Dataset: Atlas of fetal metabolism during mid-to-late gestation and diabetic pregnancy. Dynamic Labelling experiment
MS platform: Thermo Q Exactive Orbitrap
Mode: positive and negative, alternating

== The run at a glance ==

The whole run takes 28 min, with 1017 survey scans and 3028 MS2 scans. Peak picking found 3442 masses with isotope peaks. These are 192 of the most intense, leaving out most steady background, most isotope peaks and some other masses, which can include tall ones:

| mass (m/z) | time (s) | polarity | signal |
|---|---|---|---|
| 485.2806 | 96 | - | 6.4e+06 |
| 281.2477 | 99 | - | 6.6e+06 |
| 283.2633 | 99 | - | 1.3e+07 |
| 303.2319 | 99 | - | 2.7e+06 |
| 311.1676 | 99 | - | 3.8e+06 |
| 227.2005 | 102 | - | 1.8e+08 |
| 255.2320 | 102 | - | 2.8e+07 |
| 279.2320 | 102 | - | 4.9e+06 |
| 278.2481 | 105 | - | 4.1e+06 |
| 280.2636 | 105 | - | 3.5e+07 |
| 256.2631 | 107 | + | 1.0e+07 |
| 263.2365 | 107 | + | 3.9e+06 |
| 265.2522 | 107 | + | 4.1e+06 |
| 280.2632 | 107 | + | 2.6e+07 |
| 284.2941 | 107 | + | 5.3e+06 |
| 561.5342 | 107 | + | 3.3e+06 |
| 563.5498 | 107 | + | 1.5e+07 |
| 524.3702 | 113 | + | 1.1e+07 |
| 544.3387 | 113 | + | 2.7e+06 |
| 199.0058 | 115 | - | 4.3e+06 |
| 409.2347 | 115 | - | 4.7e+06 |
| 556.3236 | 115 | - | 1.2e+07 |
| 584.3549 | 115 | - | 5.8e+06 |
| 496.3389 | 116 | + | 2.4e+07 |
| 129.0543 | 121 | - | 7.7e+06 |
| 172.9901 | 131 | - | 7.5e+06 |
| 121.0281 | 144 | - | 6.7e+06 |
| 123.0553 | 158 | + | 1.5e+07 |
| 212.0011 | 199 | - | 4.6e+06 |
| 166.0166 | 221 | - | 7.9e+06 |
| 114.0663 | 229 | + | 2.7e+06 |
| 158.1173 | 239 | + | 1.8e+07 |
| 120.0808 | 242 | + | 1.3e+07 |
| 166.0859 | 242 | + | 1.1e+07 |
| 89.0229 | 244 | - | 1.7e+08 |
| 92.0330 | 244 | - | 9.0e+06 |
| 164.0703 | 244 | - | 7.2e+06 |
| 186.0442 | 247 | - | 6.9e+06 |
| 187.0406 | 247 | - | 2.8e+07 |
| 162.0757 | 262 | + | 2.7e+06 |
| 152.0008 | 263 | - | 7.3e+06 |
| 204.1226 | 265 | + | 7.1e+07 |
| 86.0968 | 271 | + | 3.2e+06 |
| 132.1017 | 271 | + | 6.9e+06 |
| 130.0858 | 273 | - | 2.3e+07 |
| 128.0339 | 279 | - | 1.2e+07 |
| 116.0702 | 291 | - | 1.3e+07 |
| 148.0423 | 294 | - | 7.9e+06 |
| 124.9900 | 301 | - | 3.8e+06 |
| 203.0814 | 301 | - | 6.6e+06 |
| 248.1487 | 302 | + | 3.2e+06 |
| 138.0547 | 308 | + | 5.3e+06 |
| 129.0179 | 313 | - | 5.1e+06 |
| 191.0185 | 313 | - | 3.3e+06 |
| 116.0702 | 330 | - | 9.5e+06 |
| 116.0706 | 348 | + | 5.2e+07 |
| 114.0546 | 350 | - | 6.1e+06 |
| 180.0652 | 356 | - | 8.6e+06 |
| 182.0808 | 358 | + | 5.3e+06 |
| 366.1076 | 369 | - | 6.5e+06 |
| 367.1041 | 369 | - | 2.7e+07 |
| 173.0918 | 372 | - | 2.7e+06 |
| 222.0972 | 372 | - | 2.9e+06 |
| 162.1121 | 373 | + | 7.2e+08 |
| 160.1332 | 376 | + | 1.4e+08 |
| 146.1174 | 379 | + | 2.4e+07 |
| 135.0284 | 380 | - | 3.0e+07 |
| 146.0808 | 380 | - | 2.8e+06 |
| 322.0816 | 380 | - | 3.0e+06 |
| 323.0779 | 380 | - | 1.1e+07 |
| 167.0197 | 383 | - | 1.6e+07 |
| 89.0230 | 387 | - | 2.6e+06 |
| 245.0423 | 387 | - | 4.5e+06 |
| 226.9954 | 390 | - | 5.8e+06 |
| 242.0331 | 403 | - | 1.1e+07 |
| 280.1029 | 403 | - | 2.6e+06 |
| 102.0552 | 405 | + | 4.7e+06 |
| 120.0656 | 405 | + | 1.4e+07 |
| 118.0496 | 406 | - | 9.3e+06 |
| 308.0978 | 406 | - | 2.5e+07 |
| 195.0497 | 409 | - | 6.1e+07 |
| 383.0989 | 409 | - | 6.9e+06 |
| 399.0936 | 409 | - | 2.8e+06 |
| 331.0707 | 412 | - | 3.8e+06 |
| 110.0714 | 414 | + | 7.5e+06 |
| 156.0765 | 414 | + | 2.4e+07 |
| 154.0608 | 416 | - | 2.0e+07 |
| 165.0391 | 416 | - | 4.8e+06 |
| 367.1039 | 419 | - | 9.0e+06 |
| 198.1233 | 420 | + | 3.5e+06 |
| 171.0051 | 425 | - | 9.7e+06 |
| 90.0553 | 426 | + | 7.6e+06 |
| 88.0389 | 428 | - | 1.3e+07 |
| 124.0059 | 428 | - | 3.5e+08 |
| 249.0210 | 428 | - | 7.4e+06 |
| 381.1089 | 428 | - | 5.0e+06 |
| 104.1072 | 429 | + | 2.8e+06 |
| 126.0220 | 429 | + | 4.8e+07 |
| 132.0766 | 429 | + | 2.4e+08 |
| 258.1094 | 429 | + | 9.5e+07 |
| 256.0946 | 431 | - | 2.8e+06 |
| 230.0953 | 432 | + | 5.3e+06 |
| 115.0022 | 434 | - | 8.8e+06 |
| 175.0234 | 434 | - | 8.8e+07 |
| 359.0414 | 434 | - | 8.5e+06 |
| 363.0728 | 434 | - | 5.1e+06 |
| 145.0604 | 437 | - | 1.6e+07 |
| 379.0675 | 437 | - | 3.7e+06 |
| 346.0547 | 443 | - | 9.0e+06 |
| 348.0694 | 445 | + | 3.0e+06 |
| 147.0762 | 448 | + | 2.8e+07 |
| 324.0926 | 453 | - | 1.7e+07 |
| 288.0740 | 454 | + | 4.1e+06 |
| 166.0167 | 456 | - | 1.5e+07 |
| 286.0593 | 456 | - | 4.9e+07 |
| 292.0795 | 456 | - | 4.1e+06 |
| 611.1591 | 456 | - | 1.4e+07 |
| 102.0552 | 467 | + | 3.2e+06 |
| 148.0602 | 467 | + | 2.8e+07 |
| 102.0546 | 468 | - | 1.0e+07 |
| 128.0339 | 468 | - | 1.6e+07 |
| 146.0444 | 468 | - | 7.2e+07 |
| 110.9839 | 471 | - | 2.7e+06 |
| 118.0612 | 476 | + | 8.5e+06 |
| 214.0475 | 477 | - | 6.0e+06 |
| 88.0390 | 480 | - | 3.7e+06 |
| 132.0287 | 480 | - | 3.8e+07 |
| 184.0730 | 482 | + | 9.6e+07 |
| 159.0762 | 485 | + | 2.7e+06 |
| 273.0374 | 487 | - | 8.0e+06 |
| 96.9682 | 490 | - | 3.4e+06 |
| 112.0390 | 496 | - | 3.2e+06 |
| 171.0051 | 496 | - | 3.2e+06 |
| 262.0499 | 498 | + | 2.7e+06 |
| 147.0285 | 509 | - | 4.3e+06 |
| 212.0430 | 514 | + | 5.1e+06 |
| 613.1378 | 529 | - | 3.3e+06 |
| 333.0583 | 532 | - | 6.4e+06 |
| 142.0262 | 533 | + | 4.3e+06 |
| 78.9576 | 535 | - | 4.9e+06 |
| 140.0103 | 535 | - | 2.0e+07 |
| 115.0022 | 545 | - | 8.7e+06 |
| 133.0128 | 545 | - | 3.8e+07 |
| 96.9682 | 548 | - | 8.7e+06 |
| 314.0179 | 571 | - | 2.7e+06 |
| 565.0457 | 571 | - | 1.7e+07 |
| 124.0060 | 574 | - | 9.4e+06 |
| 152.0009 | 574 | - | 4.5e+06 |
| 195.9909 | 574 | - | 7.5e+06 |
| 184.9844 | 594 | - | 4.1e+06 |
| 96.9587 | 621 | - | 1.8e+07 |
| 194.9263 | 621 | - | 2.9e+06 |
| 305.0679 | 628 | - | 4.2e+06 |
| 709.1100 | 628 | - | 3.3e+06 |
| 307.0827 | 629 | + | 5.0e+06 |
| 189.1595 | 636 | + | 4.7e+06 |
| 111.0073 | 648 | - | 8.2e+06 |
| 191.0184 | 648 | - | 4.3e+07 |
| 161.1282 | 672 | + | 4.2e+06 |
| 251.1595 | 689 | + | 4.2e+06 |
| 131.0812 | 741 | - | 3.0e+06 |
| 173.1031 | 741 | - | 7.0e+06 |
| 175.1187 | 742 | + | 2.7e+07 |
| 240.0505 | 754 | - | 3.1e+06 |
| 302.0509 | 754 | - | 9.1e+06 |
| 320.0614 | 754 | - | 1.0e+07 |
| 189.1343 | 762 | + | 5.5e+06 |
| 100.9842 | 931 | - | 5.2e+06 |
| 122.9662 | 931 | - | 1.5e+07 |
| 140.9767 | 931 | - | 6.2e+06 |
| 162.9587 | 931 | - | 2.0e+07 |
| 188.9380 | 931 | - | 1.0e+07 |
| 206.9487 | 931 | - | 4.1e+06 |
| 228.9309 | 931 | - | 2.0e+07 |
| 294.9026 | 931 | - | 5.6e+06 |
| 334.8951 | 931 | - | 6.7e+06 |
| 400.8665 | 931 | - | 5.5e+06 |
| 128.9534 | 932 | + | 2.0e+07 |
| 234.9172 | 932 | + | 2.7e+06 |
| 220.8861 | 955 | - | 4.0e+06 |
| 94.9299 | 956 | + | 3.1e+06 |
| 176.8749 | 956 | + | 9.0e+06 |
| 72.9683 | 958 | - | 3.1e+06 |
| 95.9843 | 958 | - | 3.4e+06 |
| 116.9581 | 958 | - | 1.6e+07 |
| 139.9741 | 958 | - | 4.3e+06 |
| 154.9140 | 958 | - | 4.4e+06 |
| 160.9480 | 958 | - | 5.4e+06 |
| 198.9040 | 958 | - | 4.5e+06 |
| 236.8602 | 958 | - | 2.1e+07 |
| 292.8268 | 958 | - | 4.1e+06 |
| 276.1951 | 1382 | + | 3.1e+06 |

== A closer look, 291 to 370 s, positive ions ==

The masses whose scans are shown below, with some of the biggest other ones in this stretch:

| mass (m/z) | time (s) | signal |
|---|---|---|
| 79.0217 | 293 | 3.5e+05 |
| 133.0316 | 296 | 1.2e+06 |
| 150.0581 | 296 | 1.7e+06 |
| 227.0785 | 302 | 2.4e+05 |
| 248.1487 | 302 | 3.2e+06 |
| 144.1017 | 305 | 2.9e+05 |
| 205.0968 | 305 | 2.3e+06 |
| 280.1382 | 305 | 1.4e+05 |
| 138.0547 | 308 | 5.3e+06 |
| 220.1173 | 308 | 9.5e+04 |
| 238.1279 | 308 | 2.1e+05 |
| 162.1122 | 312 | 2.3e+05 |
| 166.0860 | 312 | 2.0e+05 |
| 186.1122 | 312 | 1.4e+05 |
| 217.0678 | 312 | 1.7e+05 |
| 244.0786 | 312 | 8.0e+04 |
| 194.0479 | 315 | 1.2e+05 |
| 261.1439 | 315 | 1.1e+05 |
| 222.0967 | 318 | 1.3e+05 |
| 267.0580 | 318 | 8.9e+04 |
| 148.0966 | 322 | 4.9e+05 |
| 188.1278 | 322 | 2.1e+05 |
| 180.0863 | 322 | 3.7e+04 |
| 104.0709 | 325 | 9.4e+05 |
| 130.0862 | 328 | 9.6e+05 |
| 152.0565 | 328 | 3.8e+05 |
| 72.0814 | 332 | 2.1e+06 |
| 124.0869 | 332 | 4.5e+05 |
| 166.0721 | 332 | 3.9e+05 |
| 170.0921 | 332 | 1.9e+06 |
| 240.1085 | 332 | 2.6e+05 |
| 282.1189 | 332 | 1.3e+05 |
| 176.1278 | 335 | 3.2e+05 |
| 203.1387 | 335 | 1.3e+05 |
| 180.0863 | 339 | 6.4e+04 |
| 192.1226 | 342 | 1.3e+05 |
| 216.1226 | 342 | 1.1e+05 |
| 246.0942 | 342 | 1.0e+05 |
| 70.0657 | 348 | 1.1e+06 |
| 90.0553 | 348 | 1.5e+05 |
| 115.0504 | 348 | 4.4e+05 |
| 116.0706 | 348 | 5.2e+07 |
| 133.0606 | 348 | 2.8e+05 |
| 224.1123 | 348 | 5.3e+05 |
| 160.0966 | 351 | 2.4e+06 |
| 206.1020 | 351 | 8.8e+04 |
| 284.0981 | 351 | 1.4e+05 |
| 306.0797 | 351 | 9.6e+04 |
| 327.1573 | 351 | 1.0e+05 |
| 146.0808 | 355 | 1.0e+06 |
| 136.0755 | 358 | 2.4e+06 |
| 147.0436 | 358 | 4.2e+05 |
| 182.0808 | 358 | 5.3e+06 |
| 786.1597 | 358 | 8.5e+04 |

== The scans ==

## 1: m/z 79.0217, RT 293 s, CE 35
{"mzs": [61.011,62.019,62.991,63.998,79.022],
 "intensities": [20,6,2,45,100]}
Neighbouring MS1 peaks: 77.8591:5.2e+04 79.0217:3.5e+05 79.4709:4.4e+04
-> [M+H]+ of C2H6OS; probably Dimethyl sulfoxide, C[S+](C)[O-] or a near isomer. Confidence 0.87.
Peaks:
  61.011 C2H5S+ (H2O lost)
  62.991 CH3OS+ (CH4 lost)
  79.022 precursor
Chance of each structure for C2H6OS [M+H]+:
  Dimethyl sulfoxide, C[S+](C)[O-] 0.45
  none of these 0.55

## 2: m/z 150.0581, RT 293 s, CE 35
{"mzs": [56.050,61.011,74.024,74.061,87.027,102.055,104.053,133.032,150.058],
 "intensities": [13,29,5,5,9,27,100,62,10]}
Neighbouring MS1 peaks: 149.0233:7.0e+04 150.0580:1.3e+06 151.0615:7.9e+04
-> C5H11NO2S, seen as [M+H]+. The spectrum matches Methionine, CSCCC(N)C(=O)O (MSI level 2).
Peaks:
  56.050 C3H6N+ (C2H6O2S lost)
  61.011 C2H5S+ (C3H7NO2 lost)
  74.024 C2H4NO2+ (C3H8S lost)
  74.061 C3H8NO+ (C2H4OS lost)
  87.027 C4H7S+ (CH5NO2 lost)
  102.055 C4H8NO2+ (CH4S lost)
  104.053 C4H10NS+ (CH2O2 lost)
  133.032 C5H9O2S+ (NH3 lost)
  150.058 precursor

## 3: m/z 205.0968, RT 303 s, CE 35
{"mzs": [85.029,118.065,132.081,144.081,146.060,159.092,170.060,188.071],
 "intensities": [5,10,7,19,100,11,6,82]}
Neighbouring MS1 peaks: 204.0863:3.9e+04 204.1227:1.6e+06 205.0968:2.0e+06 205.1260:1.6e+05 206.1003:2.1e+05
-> Putatively Tryptophan (C11H12N2O2, [M+H]+): NC(Cc1c[nH]c2ccccc12)C(=O)O Could also be O=C(O)CNCc1c[nH]c2ccccc12.
Peaks:
  118.065 C8H8N+ (C3H5NO2 lost)
  132.081 C9H10N+ (C2H3NO2 lost)
  144.081 C10H10N+ (CH3NO2 lost)
  146.060 C9H8NO+ (C2H5NO lost)
  159.092 C10H11N2+ (CH2O2 lost)
  170.060 C11H8NO+ (H2O + NH3 lost)
  188.071 C11H10NO2+ (NH3 lost)

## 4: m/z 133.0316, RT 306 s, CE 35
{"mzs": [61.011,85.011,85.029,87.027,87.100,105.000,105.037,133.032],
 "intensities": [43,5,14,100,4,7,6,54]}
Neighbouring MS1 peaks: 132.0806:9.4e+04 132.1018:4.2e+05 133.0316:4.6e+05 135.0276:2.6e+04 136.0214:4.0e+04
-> This mass peaks at the same time as that of scan 2, and the two masses fit one molecule, C5H11NO2S, as [M+H]+ there and [M+H-NH3]+ here. The ion is then C5H9O2S+.
Peaks:
  61.011 C2H5S+ (C3H4O2 lost)
  85.011 C4H5S+ (CH4O2 lost)
  85.029 C4H5O2+ (CH4S lost)
  87.027 C4H7S+ (CH2O2 lost)
  105.000 C3H5O2S+ (C2H4 lost)
  105.037 C4H9OS+ (CO lost)
  133.032 precursor
Chance of each structure for C5H8O2S [M+H]+:
  3-methylsulfanyloxolan-2-one, CSC1CCOC1=O 0.42
  none of these 0.58

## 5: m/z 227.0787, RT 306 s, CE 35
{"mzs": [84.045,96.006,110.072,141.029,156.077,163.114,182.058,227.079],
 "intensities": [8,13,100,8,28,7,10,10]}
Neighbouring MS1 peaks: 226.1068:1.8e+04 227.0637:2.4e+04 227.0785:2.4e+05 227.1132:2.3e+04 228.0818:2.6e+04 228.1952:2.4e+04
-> Comes out with scan 3, and together they fit one molecule, C11H12N2O2, as [M+H]+ there and [M+Na]+ here. Likely Tryptophan, NC(Cc1c[nH]c2ccccc12)C(=O)O (C11H12N2O2, [M+Na]+). Another ion of the same compound would help confirm this. Confidence 0.79.
Peaks:
  84.045 C4H6NO+
  96.006 C2H3NNaO2+
  182.058 C10H9NNaO+ (CH3NO lost)
  227.079 precursor

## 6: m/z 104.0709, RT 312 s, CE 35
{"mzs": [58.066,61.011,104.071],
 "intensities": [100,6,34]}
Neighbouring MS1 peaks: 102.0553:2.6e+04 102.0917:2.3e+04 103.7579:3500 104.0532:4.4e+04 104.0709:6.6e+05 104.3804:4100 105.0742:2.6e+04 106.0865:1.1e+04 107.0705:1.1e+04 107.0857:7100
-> Likely formula C4H9NO2 ([M+H]+, ion C4H10NO2+). Confidence 0.97.
Peaks:
  58.066 C3H8N+ (CH2O2 lost)
  104.071 precursor
Chance of each structure for C4H9NO2 [M+H]+:
  2-aminobutyric acid, CCC(N)C(=O)O 0.08
  3-aminoisobutanoic acid, CC(CN)C(=O)O 0.05
  N-Methyl-alanine, CNC(C)C(=O)O 0.04
  none of these 0.83

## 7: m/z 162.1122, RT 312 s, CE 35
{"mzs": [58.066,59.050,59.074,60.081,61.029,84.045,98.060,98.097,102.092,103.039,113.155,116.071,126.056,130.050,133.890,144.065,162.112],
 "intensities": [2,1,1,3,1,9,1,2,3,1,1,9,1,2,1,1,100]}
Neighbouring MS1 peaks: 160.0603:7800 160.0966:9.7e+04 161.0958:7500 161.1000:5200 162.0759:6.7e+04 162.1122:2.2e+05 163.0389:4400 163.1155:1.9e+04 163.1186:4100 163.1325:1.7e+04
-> Composition C7H16NO3+; not identified further. Confidence 1.00.
Peaks:
  58.066 C3H8N+
  59.050 C3H7O+
  60.081 C3H10N+
  61.029 C2H5O2+
  84.045 C4H6NO+
  98.060 C5H8NO+
  98.097 C6H12N+ (CH2O2 + H2O lost)
  102.092 C5H12NO+ (C2H4O2 lost)
  103.039 C4H7O3+ (C3H9N lost)
  116.071 C5H10NO2+ (C2H6O lost)
  162.112 precursor

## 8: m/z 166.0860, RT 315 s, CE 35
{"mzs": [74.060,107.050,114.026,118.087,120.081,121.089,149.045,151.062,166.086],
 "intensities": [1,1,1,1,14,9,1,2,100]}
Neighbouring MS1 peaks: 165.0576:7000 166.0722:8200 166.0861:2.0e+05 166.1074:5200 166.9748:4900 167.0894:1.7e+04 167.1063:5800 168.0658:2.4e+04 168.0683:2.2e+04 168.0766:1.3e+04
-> Likely formula C9H11NO2 ([M+H]+, ion C9H12NO2+). Confidence 0.95.
Peaks:
  74.060 C3H8NO+ (C6H4O lost)
  107.050 C7H7O+ (C2H5NO lost)
  120.081 C8H10N+ (CH2O2 lost)
  121.089 C8H11N+•
  151.062 C8H9NO2+•
  166.086 precursor
Chance of each structure for C9H11NO2 [M+H]+:
  2-(4-aminophenyl)propanoic acid, CC(C(=O)O)c1ccc(N)cc1 0.24
  none of these 0.76

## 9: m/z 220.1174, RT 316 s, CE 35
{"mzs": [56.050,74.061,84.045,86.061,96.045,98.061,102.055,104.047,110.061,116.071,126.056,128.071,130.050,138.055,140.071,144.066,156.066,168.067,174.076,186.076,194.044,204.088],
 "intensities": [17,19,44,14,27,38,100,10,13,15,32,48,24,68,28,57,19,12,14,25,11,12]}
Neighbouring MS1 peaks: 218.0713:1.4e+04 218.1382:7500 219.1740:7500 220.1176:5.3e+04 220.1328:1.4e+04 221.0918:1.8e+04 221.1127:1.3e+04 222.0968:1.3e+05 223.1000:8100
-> Composition C9H18NO5+; not identified further. Confidence 0.95.
Peaks:
  56.050 C3H6N+
  74.061 C3H8NO+
  84.045 C4H6NO+
  86.061 C4H8NO+
  96.045 C5H6NO+
  98.061 C5H8NO+
  102.055 C4H8NO2+
  110.061 C6H8NO+
  116.071 C5H10NO2+
  126.056 C6H8NO2+
  128.071 C6H10NO2+ (C3H8O3 lost)
  130.050 C5H8NO3+ (C4H10O2 lost)
  138.055 C7H8NO2+
  140.071 C7H10NO2+
  144.066 C6H10NO3+ (C3H8O2 lost)
  156.066 C7H10NO3+
  174.076 C7H12NO4+ (C2H6O lost)
  186.076 C8H12NO4+
  204.088 C8H14NO5+ (CH4 lost)
Chance of each structure for C9H17NO5 [M+H]+:
  CC(C)C(NC(C(=O)O)C(C)O)C(=O)O 0.07
  3-hydroxypentanoyl threonine, CCC(O)CC(=O)NC(C(=O)O)C(C)O (in silico) 0.04
  none of these 0.89

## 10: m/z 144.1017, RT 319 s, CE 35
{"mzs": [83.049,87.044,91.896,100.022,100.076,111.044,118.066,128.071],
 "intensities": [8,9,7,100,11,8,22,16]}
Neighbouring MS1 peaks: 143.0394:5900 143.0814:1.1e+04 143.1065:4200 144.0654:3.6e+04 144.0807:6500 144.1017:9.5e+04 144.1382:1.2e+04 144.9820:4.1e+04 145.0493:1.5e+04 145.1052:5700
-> Ion formula probably C7H14NO2+. Some main peaks are unassigned, so the spectrum may be mixed.

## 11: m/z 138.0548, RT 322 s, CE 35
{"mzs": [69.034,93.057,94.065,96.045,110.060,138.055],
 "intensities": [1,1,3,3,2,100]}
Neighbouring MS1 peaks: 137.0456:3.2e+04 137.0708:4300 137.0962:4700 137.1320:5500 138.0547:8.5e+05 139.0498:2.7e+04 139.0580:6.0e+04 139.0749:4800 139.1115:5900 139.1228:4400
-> Composition C7H8NO2+; not identified further. Possibly formed in the source. Confidence 1.00.
Peaks:
  69.034 C4H5O+ (C3H3NO lost)
  93.057 C6H7N+•
  94.065 C6H8N+ (CO2 lost)
  96.045 C5H6NO+ (C2H2O lost)
  110.060 C6H8NO+ (CO lost)
  138.055 precursor

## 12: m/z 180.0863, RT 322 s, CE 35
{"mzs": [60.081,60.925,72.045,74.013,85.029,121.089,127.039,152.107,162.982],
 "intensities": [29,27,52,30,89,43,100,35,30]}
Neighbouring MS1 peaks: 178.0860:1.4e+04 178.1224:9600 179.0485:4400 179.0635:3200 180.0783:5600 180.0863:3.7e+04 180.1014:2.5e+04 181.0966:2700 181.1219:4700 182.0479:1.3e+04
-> Ion formula probably C6H14NO5+. Confidence 0.77.
Peaks:
  60.081 C3H10N+
  72.045 C3H6NO+
  85.029 C4H5O2+
  127.039 C6H7O3+ (2 H2O + NH3 lost)
Chance of each structure:
  5-amino-2-(hydroxymethyl)oxane-3,4,5-triol, NC1(O)COC(CO)C(O)C1O as [M+H]+ 0.11
  2-amino-2,5-bis(hydroxymethyl)oxolane-3,4-diol, NC1(CO)OC(CO)C(O)C1O as [M+H]+ 0.05
  2-amino-6-(hydroxymethyl)oxane-2,4,5-triol, NC1(O)CC(O)C(O)C(CO)O1 as [M+H]+ 0.04
  1,6-anhydro-b-glucose, OC1C2COC(O2)C(O)C1O as [M+NH4]+ 0.03
  none of these 0.77

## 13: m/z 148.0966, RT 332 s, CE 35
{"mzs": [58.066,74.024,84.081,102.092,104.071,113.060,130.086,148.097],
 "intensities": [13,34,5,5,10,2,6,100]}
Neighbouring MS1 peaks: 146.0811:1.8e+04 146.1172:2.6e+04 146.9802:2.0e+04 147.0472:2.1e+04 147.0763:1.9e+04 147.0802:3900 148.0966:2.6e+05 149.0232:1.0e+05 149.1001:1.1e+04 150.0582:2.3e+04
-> C6H13NO3, seen as [M+H]+. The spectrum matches Hydroxyisoleucine, CC(O)C(C)C(N)C(=O)O (MSI level 2).
Peaks:
  58.066 C3H8N+ (C3H6O3 lost)
  74.024 C2H4NO2+ (C4H10O lost)
  84.081 C5H10N+ (CH2O2 + H2O lost)
  102.092 C5H12NO+ (CH2O2 lost)
  113.060 C6H9O2+ (H2O + NH3 lost)
  130.086 C6H12NO2+ (H2O lost)
  148.097 precursor

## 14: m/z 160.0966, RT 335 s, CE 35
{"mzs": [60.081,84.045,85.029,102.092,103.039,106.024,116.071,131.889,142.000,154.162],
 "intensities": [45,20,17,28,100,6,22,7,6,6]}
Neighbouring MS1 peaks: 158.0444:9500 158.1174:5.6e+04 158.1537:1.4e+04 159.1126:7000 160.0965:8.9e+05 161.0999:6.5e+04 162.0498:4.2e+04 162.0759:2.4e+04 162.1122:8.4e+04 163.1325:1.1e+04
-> Composition C7H14NO3+; not identified further. Confidence 0.99.
Peaks:
  60.081 C3H10N+
  84.045 C4H6NO+ (C3H8O2 lost)
  85.029 C4H5O2+ (C3H9NO lost)
  102.092 C5H12NO+ (C2H2O2 lost)
  103.039 C4H7O3+ (C3H7N lost)
  116.071 C5H10NO2+ (C2H4O lost)
Chance of each structure:
  C[N+](C)(C)CC(O)C(=O)C=O as [M]+ (in silico) 0.22
  3-Dehydrocarnitine, C[N+](C)(C)CC(=O)CC(=O)O as [M+H]+ 0.03
  none of these 0.75

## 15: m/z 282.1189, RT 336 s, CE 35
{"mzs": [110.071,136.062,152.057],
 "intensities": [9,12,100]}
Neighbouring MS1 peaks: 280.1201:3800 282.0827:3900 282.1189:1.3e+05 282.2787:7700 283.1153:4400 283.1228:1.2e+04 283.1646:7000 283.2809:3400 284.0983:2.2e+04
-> Likely formula C11H15N5O4 ([M+H]+, ion C11H16N5O4+). Confidence 0.96.
Peaks:
  110.071 C5H8N3+
  136.062 C5H6N5+
  152.057 C5H6N5O+

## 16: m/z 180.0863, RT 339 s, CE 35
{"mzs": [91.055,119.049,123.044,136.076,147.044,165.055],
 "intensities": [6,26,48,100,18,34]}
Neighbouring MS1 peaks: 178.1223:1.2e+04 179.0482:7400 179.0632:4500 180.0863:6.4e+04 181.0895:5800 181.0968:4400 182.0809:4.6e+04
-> Ion formula probably C7H10N5O+. Possibly formed in the source.

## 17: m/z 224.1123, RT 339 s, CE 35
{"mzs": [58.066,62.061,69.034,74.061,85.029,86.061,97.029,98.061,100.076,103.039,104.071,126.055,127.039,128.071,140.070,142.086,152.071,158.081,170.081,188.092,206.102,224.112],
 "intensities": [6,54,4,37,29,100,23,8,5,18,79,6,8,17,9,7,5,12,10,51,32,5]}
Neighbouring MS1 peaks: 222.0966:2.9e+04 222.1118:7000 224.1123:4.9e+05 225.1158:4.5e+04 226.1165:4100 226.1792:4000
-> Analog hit: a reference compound | CC(NC(C=O)C(O)C(O)C(O)CO)C(O)O | [M+H]+ | delta -30.0106 | -CH2O. Likely C8H17NO6, observed as [M+H]+. Treat the relationship as a lead only.
Peaks:
  62.061 C2H8NO+
  69.034 C4H5O+
  74.061 C3H8NO+
  85.029 C4H5O2+
  86.061 C4H8NO+
  97.029 C5H5O2+
  98.061 C5H8NO+
  100.076 C5H10NO+
  103.039 C4H7O3+
  104.071 C4H10NO2+
  126.055 C6H8NO2+
  127.039 C6H7O3+
  128.071 C6H10NO2+
  140.070 C7H10NO2+
  142.086 C7H12NO2+
  152.071 C8H10NO2+
  158.081 C7H12NO3+
  170.081 C8H12NO3+ (3 H2O lost)
  188.092 C8H14NO4+ (2 H2O lost)
  206.102 C8H16NO5+ (H2O lost)
  224.112 precursor

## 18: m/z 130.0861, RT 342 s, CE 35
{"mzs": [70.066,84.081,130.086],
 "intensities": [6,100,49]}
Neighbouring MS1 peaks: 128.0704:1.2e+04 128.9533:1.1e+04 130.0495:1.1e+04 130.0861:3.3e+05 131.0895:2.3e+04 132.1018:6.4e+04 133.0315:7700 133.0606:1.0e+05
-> Likely formula C6H11NO2 ([M+H]+, ion C6H12NO2+). Confidence 0.98.
Peaks:
  70.066 C4H8N+ (C2H4O2 lost)
  84.081 C5H10N+ (CH2O2 lost)
  130.086 precursor
Chance of each structure for C6H11NO2 [M+H]+:
  Pipecolic acid, O=C(O)C1CCCCN1 0.33
  none of these 0.67

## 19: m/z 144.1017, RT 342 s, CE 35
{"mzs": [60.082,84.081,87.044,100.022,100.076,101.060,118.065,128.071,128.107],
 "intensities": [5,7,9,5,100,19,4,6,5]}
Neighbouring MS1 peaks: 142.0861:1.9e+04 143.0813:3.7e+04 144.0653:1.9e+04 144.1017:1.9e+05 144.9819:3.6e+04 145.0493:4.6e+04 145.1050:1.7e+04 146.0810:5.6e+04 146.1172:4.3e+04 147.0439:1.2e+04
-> Composition C7H14NO2+; not identified further. Confidence 0.99.
Peaks:
  60.082 C3H10N+ (C4H4O2 lost)
  84.081 C5H10N+ (C2H4O2 lost)
  87.044 C4H7O2+ (C3H7N lost)
  100.076 C5H10NO+ (C2H4O lost)
  101.060 C5H9O2+ (C2H5N lost)
  128.071 C6H10NO2+ (CH4 lost)

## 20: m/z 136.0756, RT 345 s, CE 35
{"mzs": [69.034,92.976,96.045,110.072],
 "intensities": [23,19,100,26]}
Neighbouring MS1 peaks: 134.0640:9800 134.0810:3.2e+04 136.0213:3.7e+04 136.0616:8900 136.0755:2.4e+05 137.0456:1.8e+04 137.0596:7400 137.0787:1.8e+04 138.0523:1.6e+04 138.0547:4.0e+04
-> Composition C8H10NO+; not identified further. Confidence 0.93.
Peaks:
  69.034 C4H5O+ (C4H5N lost)
  96.045 C5H6NO+ (C3H4 lost)

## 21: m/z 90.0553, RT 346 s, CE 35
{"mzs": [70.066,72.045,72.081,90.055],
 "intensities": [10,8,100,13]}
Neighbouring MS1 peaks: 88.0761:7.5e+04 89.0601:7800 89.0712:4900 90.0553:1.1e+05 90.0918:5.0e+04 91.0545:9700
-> Composition C3H8NO2+; not identified further. Some main peaks are unassigned, so the spectrum may be mixed.

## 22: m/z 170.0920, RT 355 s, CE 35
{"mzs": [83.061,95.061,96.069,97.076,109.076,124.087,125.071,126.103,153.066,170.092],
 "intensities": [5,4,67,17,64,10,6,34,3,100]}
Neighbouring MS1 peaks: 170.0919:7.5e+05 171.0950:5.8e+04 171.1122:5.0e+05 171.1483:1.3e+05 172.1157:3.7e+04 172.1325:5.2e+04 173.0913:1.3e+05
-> Likely formula C7H11N3O2 ([M+H]+, ion C7H12N3O2+). Confidence 0.99.
Peaks:
  83.061 C4H7N2+ (C3H5NO2 lost)
  95.061 C5H7N2+ (C2H5NO2 lost)
  97.076 C5H9N2+ (C2H3NO2 lost)
  109.076 C6H9N2+ (CH3NO2 lost)
  124.087 C6H10N3+ (CH2O2 lost)
  125.071 C6H9N2O+ (CH3NO lost)
  126.103 C6H12N3+ (CO2 lost)
  153.066 C7H9N2O2+ (NH3 lost)
  170.092 precursor
Chance of each structure for C7H11N3O2 [M+H]+:
  3-methylhistidine, Cn1cncc1CC(N)C(=O)O 0.29
  1-Methyl-L-histidine, Cn1cnc(CC(N)C(=O)O)c1 0.19
  none of these 0.52

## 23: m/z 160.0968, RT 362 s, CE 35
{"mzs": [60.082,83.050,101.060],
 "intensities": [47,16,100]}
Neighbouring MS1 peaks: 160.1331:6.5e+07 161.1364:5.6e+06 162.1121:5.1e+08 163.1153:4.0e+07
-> [M+H]+ of C7H13NO3; best candidate, uncertain: C2:0 N-Acyl 5-aminovaleric acid, CC(=O)NCCCCC(=O)O. Confidence 0.54. The spectrum may be mixed.
Peaks:
  60.082 C3H10N+
  83.050 C5H7O+ (C2H7NO2 lost)
  101.060 C5H9O2+ (C2H5NO lost)
Chance of each structure for C7H13NO3 [M+H]+:
  C2:0 N-Acyl 5-aminovaleric acid, CC(=O)NCCCCC(=O)O 0.54
  none of these 0.46

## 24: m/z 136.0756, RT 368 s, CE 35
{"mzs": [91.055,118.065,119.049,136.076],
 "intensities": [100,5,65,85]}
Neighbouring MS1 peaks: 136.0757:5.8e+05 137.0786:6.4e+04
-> Composition C8H10NO+; not identified further. Confidence 1.00.
Peaks:
  91.055 C7H7+ (CH3NO lost)
  118.065 C8H8N+ (H2O lost)
  119.049 C8H7O+ (NH3 lost)
  136.076 precursor

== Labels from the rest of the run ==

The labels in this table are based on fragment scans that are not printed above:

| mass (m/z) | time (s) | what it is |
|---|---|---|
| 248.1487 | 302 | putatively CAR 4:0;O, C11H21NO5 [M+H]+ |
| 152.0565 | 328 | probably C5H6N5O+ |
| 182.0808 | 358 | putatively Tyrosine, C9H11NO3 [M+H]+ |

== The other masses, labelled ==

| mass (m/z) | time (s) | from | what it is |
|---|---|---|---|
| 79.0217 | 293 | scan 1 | likely Dimethyl sulfoxide or an isomer, C2H6OS [M+H]+, usually a lab contaminant |
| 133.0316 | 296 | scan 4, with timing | probably [M+H-NH3]+ of the molecule that gives 150.0581 (putatively Methionine) |
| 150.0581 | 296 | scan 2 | putatively Methionine, C5H11NO2S [M+H]+ |
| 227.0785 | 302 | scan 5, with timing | probably [M+Na]+ of the molecule that gives 205.0968 (putatively Tryptophan or an isomer) |
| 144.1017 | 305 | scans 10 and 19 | tentatively C7H14NO2+ (the spectrum may be mixed) |
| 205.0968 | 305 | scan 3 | putatively Tryptophan or an isomer, C11H12N2O2 [M+H]+ |
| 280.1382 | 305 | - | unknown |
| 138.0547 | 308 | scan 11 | C7H8NO2+ |
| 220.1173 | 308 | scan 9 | C9H18NO5+ |
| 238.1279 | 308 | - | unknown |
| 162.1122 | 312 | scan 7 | C7H16NO3+ |
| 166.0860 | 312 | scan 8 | probably C9H11NO2 [M+H]+ |
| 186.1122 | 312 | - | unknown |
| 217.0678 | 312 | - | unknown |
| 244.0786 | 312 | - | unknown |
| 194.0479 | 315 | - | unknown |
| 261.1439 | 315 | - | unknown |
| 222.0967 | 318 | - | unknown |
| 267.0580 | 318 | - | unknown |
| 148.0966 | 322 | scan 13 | putatively Hydroxyisoleucine, C6H13NO3 [M+H]+ |
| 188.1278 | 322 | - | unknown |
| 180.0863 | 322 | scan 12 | tentatively C6H14NO5+ |
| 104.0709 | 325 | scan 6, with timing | C4H10NO2+, probably an in-source fragment of the molecule that gives 148.0966 (putatively Hydroxyisoleucine) |
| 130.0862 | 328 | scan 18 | probably C6H11NO2 [M+H]+ |
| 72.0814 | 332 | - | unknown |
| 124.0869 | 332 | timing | probably an in-source fragment of the molecule that gives 170.0921 (C7H11N3O2) |
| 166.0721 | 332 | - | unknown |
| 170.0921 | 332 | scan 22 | probably C7H11N3O2 [M+H]+ |
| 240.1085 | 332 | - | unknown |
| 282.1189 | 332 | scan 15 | probably C11H15N5O4 [M+H]+ |
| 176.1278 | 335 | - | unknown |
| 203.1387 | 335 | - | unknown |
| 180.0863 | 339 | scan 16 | tentatively C7H10N5O+ |
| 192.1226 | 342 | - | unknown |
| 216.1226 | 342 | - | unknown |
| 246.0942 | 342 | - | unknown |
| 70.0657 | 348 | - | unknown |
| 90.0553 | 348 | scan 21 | probably C3H8NO2+ (the spectrum may be mixed) |
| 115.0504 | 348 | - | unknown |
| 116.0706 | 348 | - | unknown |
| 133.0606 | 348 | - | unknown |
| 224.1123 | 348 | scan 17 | probably C8H17NO6 [M+H]+ |
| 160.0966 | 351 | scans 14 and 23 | tentatively C2:0 N-Acyl 5-aminovaleric acid, C7H13NO3 [M+H]+ (the spectrum may be mixed) |
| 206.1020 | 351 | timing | probably [M+H-H2O]+ of the molecule that gives 224.1123 (C8H17NO6) |
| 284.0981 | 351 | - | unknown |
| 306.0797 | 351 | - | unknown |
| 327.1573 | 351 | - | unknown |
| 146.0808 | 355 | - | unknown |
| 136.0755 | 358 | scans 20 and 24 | C8H10NO+ |
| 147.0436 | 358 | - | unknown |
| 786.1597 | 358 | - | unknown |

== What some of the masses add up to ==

- At 296 s, 2 masses probably come from one molecule, putatively Methionine (C5H11NO2S): 150.0581 [M+H]+ and 133.0316 [M+H-NH3]+.
- At 305 s, 2 masses probably come from one molecule, putatively Tryptophan or an isomer (C11H12N2O2): 205.0968 [M+H]+ and 227.0785 [M+Na]+.
- At 322 s, 2 masses probably come from one molecule, putatively Hydroxyisoleucine (C6H13NO3): 148.0966 [M+H]+ and 104.0709 fragment.
- At 332 s, 2 masses probably come from one molecule, C7H11N3O2: 170.0921 [M+H]+ and 124.0869 fragment.
- At 348 s, 2 masses probably come from one molecule, C8H17NO6: 224.1123 [M+H]+ and 206.1020 [M+H-H2O]+.